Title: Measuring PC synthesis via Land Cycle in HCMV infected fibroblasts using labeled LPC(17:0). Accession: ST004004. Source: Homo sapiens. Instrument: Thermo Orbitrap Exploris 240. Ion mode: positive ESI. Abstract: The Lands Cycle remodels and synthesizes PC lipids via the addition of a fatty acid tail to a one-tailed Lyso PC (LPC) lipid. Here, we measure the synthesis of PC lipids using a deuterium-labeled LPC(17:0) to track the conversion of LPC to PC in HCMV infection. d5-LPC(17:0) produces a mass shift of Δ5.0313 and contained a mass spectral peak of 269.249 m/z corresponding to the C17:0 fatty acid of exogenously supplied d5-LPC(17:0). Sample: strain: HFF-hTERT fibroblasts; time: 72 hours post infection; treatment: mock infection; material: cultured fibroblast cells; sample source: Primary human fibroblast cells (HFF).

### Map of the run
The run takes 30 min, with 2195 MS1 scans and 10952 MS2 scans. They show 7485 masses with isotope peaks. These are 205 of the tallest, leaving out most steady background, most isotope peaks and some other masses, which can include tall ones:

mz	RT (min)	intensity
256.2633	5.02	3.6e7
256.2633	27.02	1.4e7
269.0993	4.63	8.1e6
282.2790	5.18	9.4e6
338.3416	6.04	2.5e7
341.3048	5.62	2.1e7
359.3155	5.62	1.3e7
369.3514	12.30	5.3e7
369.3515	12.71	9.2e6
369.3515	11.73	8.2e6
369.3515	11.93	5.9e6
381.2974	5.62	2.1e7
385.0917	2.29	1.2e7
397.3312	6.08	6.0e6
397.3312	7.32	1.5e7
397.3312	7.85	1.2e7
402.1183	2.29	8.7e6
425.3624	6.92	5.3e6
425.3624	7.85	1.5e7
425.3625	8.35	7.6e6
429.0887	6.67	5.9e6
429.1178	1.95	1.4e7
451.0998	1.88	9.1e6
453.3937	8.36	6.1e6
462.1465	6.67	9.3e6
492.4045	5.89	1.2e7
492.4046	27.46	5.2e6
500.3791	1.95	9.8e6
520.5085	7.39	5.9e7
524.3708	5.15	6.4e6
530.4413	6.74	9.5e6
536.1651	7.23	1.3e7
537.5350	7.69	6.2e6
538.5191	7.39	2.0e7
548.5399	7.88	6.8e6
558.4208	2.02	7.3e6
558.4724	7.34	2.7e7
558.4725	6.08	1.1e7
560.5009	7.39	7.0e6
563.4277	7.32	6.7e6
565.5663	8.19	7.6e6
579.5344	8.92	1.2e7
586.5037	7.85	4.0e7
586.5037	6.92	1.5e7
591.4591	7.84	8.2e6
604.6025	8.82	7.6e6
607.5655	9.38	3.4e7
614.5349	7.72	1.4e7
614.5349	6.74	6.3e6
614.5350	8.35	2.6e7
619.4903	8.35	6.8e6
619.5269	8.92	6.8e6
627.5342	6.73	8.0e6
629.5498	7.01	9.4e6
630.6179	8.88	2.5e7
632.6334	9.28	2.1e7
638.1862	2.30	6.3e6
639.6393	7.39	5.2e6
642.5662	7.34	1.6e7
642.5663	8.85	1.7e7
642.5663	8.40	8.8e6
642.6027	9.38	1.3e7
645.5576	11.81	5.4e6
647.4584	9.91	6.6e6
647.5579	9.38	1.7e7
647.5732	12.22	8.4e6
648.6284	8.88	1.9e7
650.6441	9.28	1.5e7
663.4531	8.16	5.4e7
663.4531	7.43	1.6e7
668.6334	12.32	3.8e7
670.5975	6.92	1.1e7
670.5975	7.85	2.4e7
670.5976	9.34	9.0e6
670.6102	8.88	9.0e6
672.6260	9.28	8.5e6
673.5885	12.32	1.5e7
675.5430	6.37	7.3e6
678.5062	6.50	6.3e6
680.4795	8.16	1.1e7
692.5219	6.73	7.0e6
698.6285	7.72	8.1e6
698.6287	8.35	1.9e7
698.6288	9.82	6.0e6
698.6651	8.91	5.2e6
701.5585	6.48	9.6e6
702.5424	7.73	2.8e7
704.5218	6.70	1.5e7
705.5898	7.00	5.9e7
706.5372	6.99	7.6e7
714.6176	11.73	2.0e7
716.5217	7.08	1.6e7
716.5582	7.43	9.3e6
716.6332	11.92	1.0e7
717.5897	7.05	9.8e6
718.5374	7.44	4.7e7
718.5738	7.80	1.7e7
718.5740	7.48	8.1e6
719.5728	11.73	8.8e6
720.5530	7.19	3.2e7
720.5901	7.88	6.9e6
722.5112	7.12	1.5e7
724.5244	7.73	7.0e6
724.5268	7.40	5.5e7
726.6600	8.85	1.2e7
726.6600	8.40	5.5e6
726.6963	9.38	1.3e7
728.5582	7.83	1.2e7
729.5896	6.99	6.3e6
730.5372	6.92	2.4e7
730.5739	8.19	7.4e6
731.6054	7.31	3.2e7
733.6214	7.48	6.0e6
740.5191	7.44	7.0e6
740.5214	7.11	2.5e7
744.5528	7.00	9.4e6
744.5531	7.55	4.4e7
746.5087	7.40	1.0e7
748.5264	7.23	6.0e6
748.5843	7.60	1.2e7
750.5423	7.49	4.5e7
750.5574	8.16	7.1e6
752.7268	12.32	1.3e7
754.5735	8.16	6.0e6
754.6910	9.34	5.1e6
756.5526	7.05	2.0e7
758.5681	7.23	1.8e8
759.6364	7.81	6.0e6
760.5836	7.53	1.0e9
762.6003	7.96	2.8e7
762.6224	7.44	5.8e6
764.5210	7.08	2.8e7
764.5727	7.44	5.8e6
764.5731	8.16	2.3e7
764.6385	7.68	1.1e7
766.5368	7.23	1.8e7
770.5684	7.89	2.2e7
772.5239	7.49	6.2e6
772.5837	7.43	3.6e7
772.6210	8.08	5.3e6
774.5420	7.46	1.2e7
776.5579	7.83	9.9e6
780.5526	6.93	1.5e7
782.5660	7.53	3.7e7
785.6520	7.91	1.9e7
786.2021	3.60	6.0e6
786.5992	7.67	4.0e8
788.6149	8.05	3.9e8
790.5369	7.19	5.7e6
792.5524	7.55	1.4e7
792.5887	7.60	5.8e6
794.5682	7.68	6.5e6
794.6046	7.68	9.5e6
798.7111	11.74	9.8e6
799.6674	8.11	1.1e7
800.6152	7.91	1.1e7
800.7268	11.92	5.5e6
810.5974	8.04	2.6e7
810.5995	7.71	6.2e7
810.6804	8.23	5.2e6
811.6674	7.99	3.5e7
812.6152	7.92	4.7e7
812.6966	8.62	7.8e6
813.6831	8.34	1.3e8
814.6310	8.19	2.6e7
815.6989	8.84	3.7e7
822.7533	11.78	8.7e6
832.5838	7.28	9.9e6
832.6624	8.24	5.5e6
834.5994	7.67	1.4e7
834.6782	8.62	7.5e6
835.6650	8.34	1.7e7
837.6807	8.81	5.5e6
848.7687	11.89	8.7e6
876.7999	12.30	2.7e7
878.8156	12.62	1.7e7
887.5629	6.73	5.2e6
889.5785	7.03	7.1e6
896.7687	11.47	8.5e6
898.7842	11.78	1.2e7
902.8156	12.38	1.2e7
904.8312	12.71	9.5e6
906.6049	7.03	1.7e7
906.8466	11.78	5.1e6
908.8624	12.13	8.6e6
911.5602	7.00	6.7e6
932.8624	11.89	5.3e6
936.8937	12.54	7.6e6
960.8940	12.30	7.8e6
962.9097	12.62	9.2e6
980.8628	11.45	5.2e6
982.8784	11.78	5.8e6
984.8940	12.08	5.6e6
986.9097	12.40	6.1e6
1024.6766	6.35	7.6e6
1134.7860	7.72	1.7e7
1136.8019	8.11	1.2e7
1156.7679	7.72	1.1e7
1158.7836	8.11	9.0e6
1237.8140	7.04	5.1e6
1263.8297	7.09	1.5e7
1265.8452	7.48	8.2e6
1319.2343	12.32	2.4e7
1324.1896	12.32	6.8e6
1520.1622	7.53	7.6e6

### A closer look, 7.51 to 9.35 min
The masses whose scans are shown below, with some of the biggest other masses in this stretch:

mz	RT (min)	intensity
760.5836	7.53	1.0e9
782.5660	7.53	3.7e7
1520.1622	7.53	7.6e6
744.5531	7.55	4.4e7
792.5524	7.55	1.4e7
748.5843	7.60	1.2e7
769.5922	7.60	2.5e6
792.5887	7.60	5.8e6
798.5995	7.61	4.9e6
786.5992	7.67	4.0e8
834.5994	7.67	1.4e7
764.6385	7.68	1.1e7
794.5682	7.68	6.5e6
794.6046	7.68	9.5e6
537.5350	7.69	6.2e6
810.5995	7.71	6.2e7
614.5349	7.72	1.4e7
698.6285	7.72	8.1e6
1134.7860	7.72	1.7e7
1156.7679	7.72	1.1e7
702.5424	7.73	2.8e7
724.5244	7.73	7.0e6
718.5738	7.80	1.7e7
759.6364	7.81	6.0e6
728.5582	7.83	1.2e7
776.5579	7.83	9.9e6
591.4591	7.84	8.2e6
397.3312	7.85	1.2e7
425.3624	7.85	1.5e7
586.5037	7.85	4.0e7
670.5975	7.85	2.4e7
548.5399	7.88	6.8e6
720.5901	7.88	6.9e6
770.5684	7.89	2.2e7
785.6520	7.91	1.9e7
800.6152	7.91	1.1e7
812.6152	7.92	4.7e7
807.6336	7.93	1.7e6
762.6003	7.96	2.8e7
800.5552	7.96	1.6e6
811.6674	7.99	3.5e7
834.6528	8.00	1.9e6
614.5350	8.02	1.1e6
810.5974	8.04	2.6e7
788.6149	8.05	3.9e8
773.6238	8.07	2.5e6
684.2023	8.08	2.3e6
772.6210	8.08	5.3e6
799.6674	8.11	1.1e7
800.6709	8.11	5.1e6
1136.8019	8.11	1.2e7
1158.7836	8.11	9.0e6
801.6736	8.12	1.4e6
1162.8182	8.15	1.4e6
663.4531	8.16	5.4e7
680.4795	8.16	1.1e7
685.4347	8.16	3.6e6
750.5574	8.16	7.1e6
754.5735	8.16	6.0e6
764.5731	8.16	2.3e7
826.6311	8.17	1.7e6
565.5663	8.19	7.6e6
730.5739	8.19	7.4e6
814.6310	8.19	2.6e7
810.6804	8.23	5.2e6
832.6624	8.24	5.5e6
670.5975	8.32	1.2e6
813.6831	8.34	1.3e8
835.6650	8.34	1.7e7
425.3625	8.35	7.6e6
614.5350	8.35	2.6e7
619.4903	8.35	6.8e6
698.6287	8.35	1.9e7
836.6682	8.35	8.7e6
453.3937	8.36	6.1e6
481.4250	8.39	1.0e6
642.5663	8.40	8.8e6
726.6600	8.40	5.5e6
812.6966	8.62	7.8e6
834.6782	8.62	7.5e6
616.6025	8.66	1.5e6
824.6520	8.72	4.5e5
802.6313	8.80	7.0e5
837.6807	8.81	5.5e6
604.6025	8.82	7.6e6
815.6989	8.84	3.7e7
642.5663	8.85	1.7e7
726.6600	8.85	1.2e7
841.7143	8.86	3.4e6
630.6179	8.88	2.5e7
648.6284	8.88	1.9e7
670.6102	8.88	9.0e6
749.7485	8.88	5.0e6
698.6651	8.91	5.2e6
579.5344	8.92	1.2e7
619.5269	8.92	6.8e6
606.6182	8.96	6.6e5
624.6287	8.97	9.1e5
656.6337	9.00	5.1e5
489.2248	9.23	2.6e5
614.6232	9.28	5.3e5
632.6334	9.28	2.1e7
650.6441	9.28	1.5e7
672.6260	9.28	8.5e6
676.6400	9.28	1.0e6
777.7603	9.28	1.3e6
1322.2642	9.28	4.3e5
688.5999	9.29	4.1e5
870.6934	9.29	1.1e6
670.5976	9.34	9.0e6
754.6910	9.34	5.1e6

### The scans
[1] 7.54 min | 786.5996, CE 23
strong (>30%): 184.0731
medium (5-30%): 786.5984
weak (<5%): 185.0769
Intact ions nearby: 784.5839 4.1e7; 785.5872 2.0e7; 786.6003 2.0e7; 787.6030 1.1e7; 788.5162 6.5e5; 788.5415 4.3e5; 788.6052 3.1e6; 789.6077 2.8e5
Ion formula C44H85NO8P+; adduct and structure open. Confidence 0.96. Class: Glycerophospholipids.

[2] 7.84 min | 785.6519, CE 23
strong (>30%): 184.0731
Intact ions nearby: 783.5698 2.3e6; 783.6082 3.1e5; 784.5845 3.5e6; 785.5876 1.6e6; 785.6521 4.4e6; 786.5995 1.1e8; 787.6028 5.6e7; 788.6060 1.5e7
Lipid SM 40:2;O2 (C45H89N2O6P, [M+H]+); chains and positions are not fixed. Confidence 0.92.

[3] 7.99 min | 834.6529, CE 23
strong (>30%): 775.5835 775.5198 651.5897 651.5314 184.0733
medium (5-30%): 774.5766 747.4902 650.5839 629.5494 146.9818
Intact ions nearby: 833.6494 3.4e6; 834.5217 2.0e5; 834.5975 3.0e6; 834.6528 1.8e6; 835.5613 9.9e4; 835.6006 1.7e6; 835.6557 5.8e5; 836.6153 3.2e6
Ion formula C47H91N2NaO6P+; adduct and structure open. The selected precursor is its M+1 isotope peak. The spectrum may be mixed.

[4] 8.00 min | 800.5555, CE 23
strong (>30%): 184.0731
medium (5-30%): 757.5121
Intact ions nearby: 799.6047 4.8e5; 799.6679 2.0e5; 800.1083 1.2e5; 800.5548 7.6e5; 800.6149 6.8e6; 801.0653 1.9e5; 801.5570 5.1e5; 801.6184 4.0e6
Probably PC 34:0, C42H84NO8P, as [M+K]+. This ion alone may not settle the call. Confidence 0.87. The spectrum may be mixed.

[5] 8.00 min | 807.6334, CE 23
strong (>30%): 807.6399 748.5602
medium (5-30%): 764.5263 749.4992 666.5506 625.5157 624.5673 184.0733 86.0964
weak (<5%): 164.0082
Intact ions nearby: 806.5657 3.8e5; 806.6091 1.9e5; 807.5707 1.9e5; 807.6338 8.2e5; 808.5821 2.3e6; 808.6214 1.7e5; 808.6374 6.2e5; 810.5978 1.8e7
Appears at about the same time as scan 2, and the two masses fit one molecule, C45H89N2O6P, as [M+H]+ there and [M+Na]+ here. Going by this scan only: Losses from the precursor: C3H9N to 748.5602. Formula: undetermined. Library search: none.

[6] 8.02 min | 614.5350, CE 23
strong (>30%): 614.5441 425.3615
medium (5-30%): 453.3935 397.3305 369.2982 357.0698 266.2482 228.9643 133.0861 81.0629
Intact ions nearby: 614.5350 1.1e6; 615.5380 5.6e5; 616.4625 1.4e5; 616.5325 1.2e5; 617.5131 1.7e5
Tentative formulas, best first: C36H72NO6+, score 0.88. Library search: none.

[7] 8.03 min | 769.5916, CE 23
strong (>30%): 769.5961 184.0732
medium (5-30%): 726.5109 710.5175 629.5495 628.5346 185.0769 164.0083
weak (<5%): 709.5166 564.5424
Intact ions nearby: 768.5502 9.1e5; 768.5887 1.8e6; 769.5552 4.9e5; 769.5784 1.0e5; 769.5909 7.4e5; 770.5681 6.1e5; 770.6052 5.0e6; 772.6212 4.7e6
Losses from the precursor: C3H9N to 710.5175. Probably PC O-36:4, C44H82NO7P, as [M+H]+. The selected precursor is its M+1 isotope peak. Confidence 0.87.

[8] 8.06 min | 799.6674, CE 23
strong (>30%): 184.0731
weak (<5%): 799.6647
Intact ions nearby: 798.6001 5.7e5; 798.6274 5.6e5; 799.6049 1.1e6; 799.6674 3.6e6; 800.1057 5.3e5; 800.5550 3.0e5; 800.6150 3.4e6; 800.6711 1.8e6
C46H92N2O6P+; most likely C46H91N2O6P as [M+H]+. No structure assigned. This scan alone may not settle the call. Confidence 0.85.

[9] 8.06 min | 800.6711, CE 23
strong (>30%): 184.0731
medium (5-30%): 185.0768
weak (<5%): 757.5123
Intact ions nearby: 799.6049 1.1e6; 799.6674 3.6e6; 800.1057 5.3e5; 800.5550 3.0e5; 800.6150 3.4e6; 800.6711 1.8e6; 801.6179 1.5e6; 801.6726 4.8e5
Probably SM 41:2;O2, C46H91N2O6P, as [M+H]+. The selected precursor is its M+1 isotope peak. Confidence 0.83. The spectrum may be mixed.

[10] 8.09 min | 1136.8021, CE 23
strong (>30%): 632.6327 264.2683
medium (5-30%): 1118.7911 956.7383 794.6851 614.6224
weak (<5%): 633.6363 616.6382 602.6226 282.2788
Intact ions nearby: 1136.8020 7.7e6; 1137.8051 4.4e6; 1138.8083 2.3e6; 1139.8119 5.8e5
Losses from the precursor: H2O to 1118.7911, C6H12O6 to 956.7383. C60H114NO18+; most likely C60H113NO18 as [M+H]+. No structure assigned. Confidence 0.98. Class: Sphingolipids.
Ranked candidates for C60H113NO18 [M+H]+:
- CCCCCCCCCCCCCC=CC(O)C(COC1OC(CO)C(OC2OC(CO)C(OC3OC(CO)C(O)C(O)C3O)C(O)C2O)C(O)C1O)NC(=O)CCCCCCCCCCCCCCCCCCCCCCC (0.22)
- CCCCCCCCCCCCCC=CC(O)C(COC1OC(CO)C(O)C(OC2OC(CO)C(O)C(O)C2O)C1OC1OC(CO)C(O)C(O)C1O)NC(=O)CCCCCCCCCCCCCCCCCCCCCCC (0.11)
- CCCCCCCCCCCCCC=CC(O)C(COC1OC(COC2OC(CO)C(OC3OC(CO)C(O)C(O)C3O)C(O)C2O)C(O)C(O)C1O)NC(=O)CCCCCCCCCCCCCCCCCCCCCCC (0.09)
- iGb3Cer d18:1/24:0, CCCCCCCCCCCCCC=CC(O)C(COC1OC(CO)C(OC2OC(CO)C(O)C(OC3OC(CO)C(O)C(O)C3O)C2O)C(O)C1O)NC(=O)CCCCCCCCCCCCCCCCCCCCCCC (0.08)
- not listed (0.50)

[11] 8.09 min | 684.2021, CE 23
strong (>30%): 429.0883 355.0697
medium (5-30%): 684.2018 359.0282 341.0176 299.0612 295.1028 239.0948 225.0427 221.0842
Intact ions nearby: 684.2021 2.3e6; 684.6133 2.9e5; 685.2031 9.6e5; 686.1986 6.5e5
Reads as siloxane background ion. Confidence 0.95.

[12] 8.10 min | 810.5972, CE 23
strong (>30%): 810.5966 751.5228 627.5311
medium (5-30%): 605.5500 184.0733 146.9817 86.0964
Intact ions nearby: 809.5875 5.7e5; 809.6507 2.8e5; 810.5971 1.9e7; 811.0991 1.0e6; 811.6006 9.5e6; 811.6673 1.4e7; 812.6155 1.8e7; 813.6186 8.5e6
Losses from the precursor: C3H9N to 751.5228. Ion formula C44H86NNaO8P+; adduct and structure open. This scan alone may not settle the call. Confidence 0.93.

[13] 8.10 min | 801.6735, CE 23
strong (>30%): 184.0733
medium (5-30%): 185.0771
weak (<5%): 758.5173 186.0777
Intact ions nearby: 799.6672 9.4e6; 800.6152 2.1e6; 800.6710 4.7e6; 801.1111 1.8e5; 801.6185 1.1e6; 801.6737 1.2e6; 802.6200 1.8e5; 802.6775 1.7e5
Probably SM 41:2;O2, C46H91N2O6P, as [M+H]+. The selected precursor is its M+2 isotope peak. Confidence 0.84. The spectrum may be mixed.

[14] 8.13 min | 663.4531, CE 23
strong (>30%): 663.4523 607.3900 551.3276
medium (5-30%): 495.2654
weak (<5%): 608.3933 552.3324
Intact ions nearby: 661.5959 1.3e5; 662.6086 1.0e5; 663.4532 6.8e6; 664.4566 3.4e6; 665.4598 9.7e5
Losses from the precursor: C4H8 to 607.3900. Likely Tris(2,4-di-tert-butylphenyl)phosphate, CC(C)(C)c1ccc(OP(=O)(Oc2ccc(C(C)(C)C)cc2C(C)(C)C)Oc2ccc(C(C)(C)C)cc2C(C)(C)C)c(C(C)(C)C)c1 (C42H63O4P, [M+H]+). Confidence 0.78. Class: Organic phosphoric acids and derivatives.
Ranked candidates for C42H63O4P [M+H]+:
- Tris(2,4-di-tert-butylphenyl)phosphate, CC(C)(C)c1ccc(OP(=O)(Oc2ccc(C(C)(C)C)cc2C(C)(C)C)Oc2ccc(C(C)(C)C)cc2C(C)(C)C)c(C(C)(C)C)c1 (0.78)
- not listed (0.22)

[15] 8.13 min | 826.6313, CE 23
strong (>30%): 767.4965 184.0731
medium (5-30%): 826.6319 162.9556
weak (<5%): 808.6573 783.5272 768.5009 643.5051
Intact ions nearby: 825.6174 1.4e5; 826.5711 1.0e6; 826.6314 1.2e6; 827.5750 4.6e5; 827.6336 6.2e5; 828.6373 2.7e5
Tentative composition C47H89NO8P+. Confidence 0.87. Class: Glycerophospholipids. This scan alone may not settle the call.

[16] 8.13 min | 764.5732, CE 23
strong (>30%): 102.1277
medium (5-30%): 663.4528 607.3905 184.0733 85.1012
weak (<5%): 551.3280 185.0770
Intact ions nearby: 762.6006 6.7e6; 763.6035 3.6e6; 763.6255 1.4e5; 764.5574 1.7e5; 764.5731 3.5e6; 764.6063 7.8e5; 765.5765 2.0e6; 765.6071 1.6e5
Formula: undetermined. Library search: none.

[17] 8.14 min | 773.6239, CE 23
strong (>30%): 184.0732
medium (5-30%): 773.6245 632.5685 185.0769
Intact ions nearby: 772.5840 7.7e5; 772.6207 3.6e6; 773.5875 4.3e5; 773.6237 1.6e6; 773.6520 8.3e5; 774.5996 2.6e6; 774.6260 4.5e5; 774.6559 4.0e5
Probably PC O-36:2, C44H86NO7P, as [M+H]+. The selected precursor is its M+1 isotope peak. Confidence 0.77.

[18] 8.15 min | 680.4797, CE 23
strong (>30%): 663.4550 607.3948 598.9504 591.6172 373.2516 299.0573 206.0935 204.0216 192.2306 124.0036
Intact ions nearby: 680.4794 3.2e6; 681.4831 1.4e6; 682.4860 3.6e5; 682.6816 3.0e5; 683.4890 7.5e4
Appears at about the same time as scan 14, and the two masses fit one molecule, C42H63O4P, as [M+H]+ there and [M+NH4]+ here. That would make the ion C42H67NO4P+.

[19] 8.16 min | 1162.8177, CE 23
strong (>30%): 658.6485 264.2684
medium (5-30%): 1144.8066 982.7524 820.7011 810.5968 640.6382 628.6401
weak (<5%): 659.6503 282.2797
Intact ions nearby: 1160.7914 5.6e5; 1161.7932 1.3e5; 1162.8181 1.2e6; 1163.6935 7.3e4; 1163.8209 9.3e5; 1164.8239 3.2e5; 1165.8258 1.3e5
Losses from the precursor: H2O to 1144.8066. C62H116NO18+; most likely C62H115NO18 as [M+H]+. No structure assigned. Confidence 0.99. Class: Sphingolipids.
Ranked candidates for C62H115NO18 [M+H]+:
- CCCCCCCCC=CCCCCCCCCCCCCCCCC(=O)NC(COC1OC(CO)C(OC2OC(CO)C(OC3OC(CO)C(O)C(O)C3O)C(O)C2O)C(O)C1O)C(O)C=CCCCCCCCCCCCCC (0.16)
- iGb3Cer d18:1/26:1, CCCCCCCCC=CCCCCCCCCCCCCCCCC(=O)NC(COC1OC(CO)C(OC2OC(CO)C(O)C(OC3OC(CO)C(O)C(O)C3O)C2O)C(O)C1O)C(O)C=CCCCCCCCCCCCCC (0.03)
- CCCCCC=CCCC=CC(O)C(COC1OC(CO)C(OC2OC(CO)C(OC3OC(CO)C(O)C(O)C3O)C(O)C2O)C(O)C1O)NC(=O)CCCCCCCCCCCCCCCCCCCCCCCCCCCCC (0.03)
- not listed (0.78)

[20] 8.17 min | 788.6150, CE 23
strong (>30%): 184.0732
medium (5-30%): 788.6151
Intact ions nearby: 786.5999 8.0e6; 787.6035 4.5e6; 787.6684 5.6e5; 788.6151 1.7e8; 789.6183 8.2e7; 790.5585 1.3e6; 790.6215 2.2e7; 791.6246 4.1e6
Probably PC 36:1, C44H86NO8P, as [M+H]+. This scan alone may not settle the call. Confidence 0.88.

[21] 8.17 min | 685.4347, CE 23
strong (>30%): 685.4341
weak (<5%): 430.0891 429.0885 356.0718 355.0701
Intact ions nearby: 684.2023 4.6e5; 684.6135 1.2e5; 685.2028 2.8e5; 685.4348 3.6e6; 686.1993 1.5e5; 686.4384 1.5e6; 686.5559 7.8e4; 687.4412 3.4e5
Appears at about the same time as scan 14, and the two masses fit one molecule, C42H63O4P, as [M+H]+ there and [M+Na]+ here. The ion is then C42H63NaO4P+.

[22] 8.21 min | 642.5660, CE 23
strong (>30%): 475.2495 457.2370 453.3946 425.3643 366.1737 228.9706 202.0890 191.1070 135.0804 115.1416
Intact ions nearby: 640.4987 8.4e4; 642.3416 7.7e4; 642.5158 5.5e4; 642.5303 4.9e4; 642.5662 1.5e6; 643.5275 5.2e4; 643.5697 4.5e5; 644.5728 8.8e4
Tentative composition C38H76NO6+.

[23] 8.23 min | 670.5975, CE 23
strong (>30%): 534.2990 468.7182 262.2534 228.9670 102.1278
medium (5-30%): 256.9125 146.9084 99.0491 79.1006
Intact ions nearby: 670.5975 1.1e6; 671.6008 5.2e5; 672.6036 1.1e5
Ion formula C40H80NO6+; adduct and structure open. This scan alone may not settle the call. Some main peaks are unassigned, so the spectrum may be mixed.

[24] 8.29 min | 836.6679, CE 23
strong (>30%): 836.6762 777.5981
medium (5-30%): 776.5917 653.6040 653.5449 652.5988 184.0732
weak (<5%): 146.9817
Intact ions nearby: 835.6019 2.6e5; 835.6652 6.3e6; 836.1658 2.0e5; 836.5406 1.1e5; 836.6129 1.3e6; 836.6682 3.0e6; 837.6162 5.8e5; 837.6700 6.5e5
Probably SM 42:2;O2, C47H93N2O6P, as [M+Na]+. The selected precursor is its M+1 isotope peak. Confidence 0.85.

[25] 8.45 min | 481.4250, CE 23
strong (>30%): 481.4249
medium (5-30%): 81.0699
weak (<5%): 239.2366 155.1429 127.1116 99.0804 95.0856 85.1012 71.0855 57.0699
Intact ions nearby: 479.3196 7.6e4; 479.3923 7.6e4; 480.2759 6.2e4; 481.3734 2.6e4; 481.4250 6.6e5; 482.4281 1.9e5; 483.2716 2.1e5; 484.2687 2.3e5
Tentative composition C30H57O4+.

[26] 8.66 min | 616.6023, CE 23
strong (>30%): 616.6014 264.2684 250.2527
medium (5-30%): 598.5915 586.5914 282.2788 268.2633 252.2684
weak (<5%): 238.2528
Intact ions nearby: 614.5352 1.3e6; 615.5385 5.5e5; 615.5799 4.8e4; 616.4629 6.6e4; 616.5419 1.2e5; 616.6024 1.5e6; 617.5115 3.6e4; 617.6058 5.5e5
Fragments are those of a ceramide. Mass fits Cer 41:2;O2, C41H79NO3, as [M+H-H2O]+.

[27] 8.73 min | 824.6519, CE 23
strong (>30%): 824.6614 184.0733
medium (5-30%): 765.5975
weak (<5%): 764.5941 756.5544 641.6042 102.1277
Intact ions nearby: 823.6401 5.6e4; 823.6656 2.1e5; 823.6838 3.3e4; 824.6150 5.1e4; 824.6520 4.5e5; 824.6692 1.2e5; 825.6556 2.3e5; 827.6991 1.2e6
[M+H]+ of PC O-40:4, C48H90NO7P (rule-based lipid annotation).

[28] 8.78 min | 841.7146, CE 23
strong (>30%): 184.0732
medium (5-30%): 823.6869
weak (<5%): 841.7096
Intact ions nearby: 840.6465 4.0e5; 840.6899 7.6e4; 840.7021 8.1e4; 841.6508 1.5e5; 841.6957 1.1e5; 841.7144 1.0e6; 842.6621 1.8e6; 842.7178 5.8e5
Fragments are those of a sphingomyelin. Mass fits SM 44:2;O2, C49H97N2O6P, as [M+H]+. Sum composition; the individual chains are not resolved.

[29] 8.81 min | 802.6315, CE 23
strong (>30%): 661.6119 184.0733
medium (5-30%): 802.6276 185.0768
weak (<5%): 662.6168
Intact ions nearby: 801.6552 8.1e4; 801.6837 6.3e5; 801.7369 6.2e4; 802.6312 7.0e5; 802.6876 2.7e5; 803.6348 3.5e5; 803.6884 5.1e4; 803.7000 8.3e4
Ion formula C45H89NO8P+; adduct and structure open. Confidence 0.99. Class: Glycerophospholipids.

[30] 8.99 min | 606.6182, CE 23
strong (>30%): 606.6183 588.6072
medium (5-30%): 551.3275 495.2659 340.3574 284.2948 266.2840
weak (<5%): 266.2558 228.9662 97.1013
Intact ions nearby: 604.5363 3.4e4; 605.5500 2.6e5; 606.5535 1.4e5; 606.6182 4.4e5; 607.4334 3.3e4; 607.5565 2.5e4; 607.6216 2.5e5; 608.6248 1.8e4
Ion formula C40H80NO2+; adduct and structure open. Confidence 1.00. Class: Sphingolipids.

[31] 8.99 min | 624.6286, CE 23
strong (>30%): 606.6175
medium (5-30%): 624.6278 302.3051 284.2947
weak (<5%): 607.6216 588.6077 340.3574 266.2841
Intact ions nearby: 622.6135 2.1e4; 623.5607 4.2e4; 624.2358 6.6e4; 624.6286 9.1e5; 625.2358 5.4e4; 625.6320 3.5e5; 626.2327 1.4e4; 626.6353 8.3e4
Lipid Cer 40:0;O2 (C40H81NO3, [M+H]+), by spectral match. Sum composition; the individual chains are not resolved. Class: ceramide.

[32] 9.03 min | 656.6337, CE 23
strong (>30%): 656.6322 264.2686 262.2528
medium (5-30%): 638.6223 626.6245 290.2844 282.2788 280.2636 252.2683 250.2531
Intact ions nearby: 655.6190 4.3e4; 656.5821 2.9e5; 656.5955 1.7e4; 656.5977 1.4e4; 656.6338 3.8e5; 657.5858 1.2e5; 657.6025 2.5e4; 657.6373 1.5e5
Lipid: Cer 44:3;O2 (C44H83NO3, [M+H-H2O]+).

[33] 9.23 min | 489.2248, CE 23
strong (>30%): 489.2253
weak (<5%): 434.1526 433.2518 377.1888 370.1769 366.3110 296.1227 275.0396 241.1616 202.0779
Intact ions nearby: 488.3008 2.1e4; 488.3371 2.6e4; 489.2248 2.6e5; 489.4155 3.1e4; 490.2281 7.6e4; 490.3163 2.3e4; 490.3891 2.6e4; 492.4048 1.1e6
Formula: undetermined. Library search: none.

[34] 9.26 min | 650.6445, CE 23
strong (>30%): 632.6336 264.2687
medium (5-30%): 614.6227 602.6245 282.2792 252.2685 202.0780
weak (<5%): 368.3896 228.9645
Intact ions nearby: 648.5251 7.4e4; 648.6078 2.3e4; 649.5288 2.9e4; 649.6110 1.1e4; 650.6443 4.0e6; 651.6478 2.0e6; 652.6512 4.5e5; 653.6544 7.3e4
Fragments are those of a ceramide. Mass fits Cer 18:1;O2/24:0, C42H83NO3, as [M+H]+. Double-bond positions are not determined.

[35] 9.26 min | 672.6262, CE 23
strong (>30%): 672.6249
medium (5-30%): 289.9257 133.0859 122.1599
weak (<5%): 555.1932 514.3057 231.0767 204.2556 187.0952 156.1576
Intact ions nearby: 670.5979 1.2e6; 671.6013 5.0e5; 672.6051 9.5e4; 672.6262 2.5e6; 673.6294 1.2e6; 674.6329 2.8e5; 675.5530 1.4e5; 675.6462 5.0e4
Appears at about the same time as scan 34, and together they fit one molecule, C42H83NO3, as [M+H]+ there and [M+Na]+ here. The ion is then C42H83NNaO3+.

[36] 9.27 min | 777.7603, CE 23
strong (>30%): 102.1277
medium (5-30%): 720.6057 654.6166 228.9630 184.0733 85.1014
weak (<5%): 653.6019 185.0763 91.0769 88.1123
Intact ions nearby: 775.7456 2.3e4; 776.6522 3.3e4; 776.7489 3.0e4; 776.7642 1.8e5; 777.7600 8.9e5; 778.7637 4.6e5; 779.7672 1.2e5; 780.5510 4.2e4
Formula: undetermined. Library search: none.

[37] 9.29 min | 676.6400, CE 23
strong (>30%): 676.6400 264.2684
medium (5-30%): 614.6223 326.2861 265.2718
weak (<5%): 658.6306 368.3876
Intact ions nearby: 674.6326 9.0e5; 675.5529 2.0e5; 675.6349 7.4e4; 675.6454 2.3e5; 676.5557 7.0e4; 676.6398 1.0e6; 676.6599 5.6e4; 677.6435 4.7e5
Tentative formulas, best first: C47H82NO+, score 0.48. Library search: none.

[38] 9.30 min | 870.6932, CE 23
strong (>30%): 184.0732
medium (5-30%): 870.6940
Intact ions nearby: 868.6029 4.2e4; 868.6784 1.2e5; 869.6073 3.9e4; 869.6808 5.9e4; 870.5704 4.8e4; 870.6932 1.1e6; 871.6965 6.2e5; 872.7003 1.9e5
Lipid PC 42:2 (C50H96NO8P, [M+H]+); chains and positions are not fixed. This scan alone may not settle the call. Confidence 0.92.

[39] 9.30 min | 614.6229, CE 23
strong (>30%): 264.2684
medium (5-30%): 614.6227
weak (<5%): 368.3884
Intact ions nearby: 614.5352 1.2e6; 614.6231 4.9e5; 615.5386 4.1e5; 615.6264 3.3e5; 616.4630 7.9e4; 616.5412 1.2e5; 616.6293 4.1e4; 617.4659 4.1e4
Appears at about the same time as scan 34, and together they fit one molecule, C42H83NO3, as [M+H]+ there and [M+H-2H2O]+ here. The ion is then C42H80NO+.

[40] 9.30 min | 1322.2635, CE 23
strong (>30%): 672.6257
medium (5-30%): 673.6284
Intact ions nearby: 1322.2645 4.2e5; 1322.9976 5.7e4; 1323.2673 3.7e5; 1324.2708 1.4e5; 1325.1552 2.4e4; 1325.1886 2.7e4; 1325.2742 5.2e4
Appears at about the same time as scan 34, and the two masses fit one molecule, C42H83NO3, as [M+H]+ there and [2M+Na]+ here. So this ion is probably C84H166N2NaO6+.

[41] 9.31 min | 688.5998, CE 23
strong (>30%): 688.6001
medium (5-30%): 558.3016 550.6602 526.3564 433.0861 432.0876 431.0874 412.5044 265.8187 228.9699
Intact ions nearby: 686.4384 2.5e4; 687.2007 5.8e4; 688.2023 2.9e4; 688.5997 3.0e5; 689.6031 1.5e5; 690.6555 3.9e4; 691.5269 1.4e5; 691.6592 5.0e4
Appears at about the same time as scan 34, and the two masses fit one molecule, C42H83NO3, as [M+H]+ there and [M+K]+ here. So this ion is probably C42H83KNO3+.

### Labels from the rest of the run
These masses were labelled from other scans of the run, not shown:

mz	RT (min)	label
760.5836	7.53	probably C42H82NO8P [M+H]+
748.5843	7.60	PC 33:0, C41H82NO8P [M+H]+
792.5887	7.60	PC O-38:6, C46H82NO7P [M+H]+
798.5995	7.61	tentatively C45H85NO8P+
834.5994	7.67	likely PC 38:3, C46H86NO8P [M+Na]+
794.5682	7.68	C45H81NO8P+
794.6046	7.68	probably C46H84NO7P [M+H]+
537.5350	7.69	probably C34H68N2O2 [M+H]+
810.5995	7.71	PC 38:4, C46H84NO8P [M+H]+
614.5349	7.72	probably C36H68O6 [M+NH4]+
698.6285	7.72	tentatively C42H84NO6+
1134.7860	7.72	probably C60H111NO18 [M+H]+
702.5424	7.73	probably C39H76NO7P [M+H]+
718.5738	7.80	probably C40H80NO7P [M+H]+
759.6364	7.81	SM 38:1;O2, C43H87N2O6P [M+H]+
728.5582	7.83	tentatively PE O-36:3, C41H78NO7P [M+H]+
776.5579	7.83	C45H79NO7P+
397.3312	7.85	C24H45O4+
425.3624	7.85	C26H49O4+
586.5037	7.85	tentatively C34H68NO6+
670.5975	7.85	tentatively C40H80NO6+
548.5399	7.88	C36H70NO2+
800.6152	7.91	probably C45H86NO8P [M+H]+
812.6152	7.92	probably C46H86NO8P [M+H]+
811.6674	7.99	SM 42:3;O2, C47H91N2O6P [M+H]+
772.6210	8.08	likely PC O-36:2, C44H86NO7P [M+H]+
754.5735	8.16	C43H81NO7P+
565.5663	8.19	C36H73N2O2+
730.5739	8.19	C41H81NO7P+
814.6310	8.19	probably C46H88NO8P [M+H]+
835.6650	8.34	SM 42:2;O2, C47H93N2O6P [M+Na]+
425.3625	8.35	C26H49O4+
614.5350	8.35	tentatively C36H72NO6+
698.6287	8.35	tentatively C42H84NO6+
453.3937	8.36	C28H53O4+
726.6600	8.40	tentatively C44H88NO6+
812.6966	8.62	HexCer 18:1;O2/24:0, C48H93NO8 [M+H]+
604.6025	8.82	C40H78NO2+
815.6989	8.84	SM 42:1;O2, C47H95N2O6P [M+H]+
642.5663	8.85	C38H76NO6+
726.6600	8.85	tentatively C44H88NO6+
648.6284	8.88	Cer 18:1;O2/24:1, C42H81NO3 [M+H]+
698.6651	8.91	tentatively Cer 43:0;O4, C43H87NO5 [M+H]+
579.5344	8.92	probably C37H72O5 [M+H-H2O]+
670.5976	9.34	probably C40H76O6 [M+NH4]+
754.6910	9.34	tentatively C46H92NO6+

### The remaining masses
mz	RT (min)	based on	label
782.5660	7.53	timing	probably [M+Na]+ of the molecule that gives 760.5836 (C42H82NO8P)
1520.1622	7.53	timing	probably [2M+H]+ of the molecule that gives 760.5836 (C42H82NO8P)
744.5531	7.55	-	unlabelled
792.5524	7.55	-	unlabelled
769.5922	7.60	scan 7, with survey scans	probably an isotope peak of 768.5891
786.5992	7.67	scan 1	C44H85NO8P+
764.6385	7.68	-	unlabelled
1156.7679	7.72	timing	probably [M+Na]+ of the molecule that gives 1134.7860 (C60H111NO18)
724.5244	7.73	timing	probably [M+Na]+ of the molecule that gives 702.5424 (C39H76NO7P)
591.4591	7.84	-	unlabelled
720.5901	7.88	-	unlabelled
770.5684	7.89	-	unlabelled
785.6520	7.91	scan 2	SM 40:2;O2, C45H89N2O6P [M+H]+
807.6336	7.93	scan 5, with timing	probably [M+Na]+ of the molecule that gives 785.6520 (SM 40:2;O2)
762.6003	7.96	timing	probably [M+H]+ of the molecule that gives 800.5552 (likely PC 34:0)
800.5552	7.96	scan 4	likely PC 34:0, C42H84NO8P [M+K]+ (the spectrum may be mixed)
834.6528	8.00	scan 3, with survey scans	probably an isotope peak of 833.6494
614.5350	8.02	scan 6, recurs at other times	unlabelled (perhaps background, or a peak's tail)
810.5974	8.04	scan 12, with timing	probably [M+Na]+ of the molecule that gives 788.6149 (likely PC 36:1)
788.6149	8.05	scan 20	likely PC 36:1, C44H86NO8P [M+H]+
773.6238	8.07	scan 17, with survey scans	probably an isotope peak of 772.6210
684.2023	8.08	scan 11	probably a siloxane background ion
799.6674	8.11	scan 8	probably C46H91N2O6P [M+H]+
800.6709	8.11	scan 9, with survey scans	probably an isotope peak of 799.6674
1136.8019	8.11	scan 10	probably C60H113NO18 [M+H]+
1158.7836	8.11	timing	probably [M+Na]+ of the molecule that gives 1136.8019 (C60H113NO18)
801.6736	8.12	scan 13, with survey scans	probably an isotope peak of 799.6674
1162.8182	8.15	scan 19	probably C62H115NO18 [M+H]+
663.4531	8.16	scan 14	likely Tris(2,4-di-tert-butylphenyl)phosphate, C42H63O4P [M+H]+, usually a lab contaminant
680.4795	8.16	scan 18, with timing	probably [M+NH4]+ of the molecule that gives 663.4531 (likely Tris(2,4-di-tert-butylphenyl)phosphate), usually a lab contaminant
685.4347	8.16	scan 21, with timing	probably [M+Na]+ of the molecule that gives 663.4531 (likely Tris(2,4-di-tert-butylphenyl)phosphate), usually a lab contaminant
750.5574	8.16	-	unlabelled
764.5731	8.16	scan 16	unlabelled
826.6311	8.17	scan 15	tentatively C47H89NO8P+
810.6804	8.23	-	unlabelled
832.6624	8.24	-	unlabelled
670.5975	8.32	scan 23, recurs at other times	probably C40H80NO6+ (the spectrum may be mixed) (perhaps background, or a peak's tail)
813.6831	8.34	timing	probably [M+H]+ of the molecule that gives 835.6650 (SM 42:2;O2)
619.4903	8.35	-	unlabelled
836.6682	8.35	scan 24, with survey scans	probably an isotope peak of 835.6650
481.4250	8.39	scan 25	tentatively C30H57O4+
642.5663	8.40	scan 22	tentatively C38H76NO6+
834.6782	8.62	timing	probably [M+Na]+ of the molecule that gives 812.6966 (HexCer 18:1;O2/24:0)
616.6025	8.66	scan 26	Cer 41:2;O2, C41H79NO3 [M+H-H2O]+
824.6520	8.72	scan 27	PC O-40:4, C48H90NO7P [M+H]+
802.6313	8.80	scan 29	C45H89NO8P+
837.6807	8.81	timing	probably [M+Na]+ of the molecule that gives 815.6989 (SM 42:1;O2)
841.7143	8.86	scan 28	SM 44:2;O2, C49H97N2O6P [M+H]+
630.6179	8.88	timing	probably [M+H-H2O]+ of the molecule that gives 648.6284 (Cer 18:1;O2/24:1)
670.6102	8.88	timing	probably [M+Na]+ of the molecule that gives 648.6284 (Cer 18:1;O2/24:1)
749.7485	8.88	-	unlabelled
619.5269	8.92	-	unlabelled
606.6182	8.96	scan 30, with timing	probably [M+H-H2O]+ of the molecule that gives 624.6287 (putatively Cer 40:0;O2)
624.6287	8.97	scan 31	putatively Cer 40:0;O2, C40H81NO3 [M+H]+
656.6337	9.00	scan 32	Cer 44:3;O2, C44H83NO3 [M+H-H2O]+
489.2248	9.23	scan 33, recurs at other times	unlabelled (perhaps background, or a peak's tail)
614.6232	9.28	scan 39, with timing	probably [M+H-2H2O]+ of the molecule that gives 650.6441 (Cer 18:1;O2/24:0)
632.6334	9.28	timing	probably [M+H-H2O]+ of the molecule that gives 650.6441 (Cer 18:1;O2/24:0)
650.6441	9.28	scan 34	Cer 18:1;O2/24:0, C42H83NO3 [M+H]+
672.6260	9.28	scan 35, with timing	probably [M+Na]+ of the molecule that gives 650.6441 (Cer 18:1;O2/24:0)
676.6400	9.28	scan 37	unlabelled
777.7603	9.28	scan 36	unlabelled
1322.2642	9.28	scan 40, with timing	probably [2M+Na]+ of the molecule that gives 650.6441 (Cer 18:1;O2/24:0)
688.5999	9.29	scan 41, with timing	probably [M+K]+ of the molecule that gives 650.6441 (Cer 18:1;O2/24:0)
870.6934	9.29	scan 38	likely PC 42:2, C50H96NO8P [M+H]+

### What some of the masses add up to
- At 7.53 min, 3 masses probably come from one molecule, C42H82NO8P: 760.5836 [M+H]+, 782.5660 [M+Na]+ and 1520.1622 [2M+H]+.
- At 7.72 min, 2 masses probably come from one molecule, C60H111NO18: 1134.7860 [M+H]+ and 1156.7679 [M+Na]+.
- At 7.73 min, 2 masses probably come from one molecule, C39H76NO7P: 702.5424 [M+H]+ and 724.5244 [M+Na]+.
- At 7.91 min, 2 masses probably come from one molecule, SM 40:2;O2 (C45H89N2O6P): 785.6520 [M+H]+ and 807.6336 [M+Na]+.
- At 7.96 min, 2 masses probably come from one molecule, likely PC 34:0 (C42H84NO8P): 800.5552 [M+K]+ and 762.6003 [M+H]+.
- At 8.05 min, 2 masses probably come from one molecule, likely PC 36:1 (C44H86NO8P): 788.6149 [M+H]+ and 810.5974 [M+Na]+.
- At 8.11 min, 2 masses probably come from one molecule, C60H113NO18: 1136.8019 [M+H]+ and 1158.7836 [M+Na]+.
- At 8.16 min, 3 masses probably come from one molecule, likely Tris(2,4-di-tert-butylphenyl)phosphate (C42H63O4P), usually a lab contaminant: 663.4531 [M+H]+, 685.4347 [M+Na]+ and 680.4795 [M+NH4]+.
- At 8.34 min, 2 masses probably come from one molecule, SM 42:2;O2 (C47H93N2O6P): 835.6650 [M+Na]+ and 813.6831 [M+H]+.
- At 8.62 min, 2 masses probably come from one molecule, HexCer 18:1;O2/24:0 (C48H93NO8): 812.6966 [M+H]+ and 834.6782 [M+Na]+.
- At 8.84 min, 2 masses probably come from one molecule, SM 42:1;O2 (C47H95N2O6P): 815.6989 [M+H]+ and 837.6807 [M+Na]+.
- At 8.88 min, 3 masses probably come from one molecule, Cer 18:1;O2/24:1 (C42H81NO3): 648.6284 [M+H]+, 670.6102 [M+Na]+ and 630.6179 [M+H-H2O]+.
- At 8.97 min, 2 masses probably come from one molecule, putatively Cer 40:0;O2 (C40H81NO3): 624.6287 [M+H]+ and 606.6182 [M+H-H2O]+.
- At 9.28 min, 6 masses probably come from one molecule, Cer 18:1;O2/24:0 (C42H83NO3): 650.6441 [M+H]+, 672.6260 [M+Na]+, 688.5999 [M+K]+, 632.6334 [M+H-H2O]+, 614.6232 [M+H-2H2O]+ and 1322.2642 [2M+Na]+.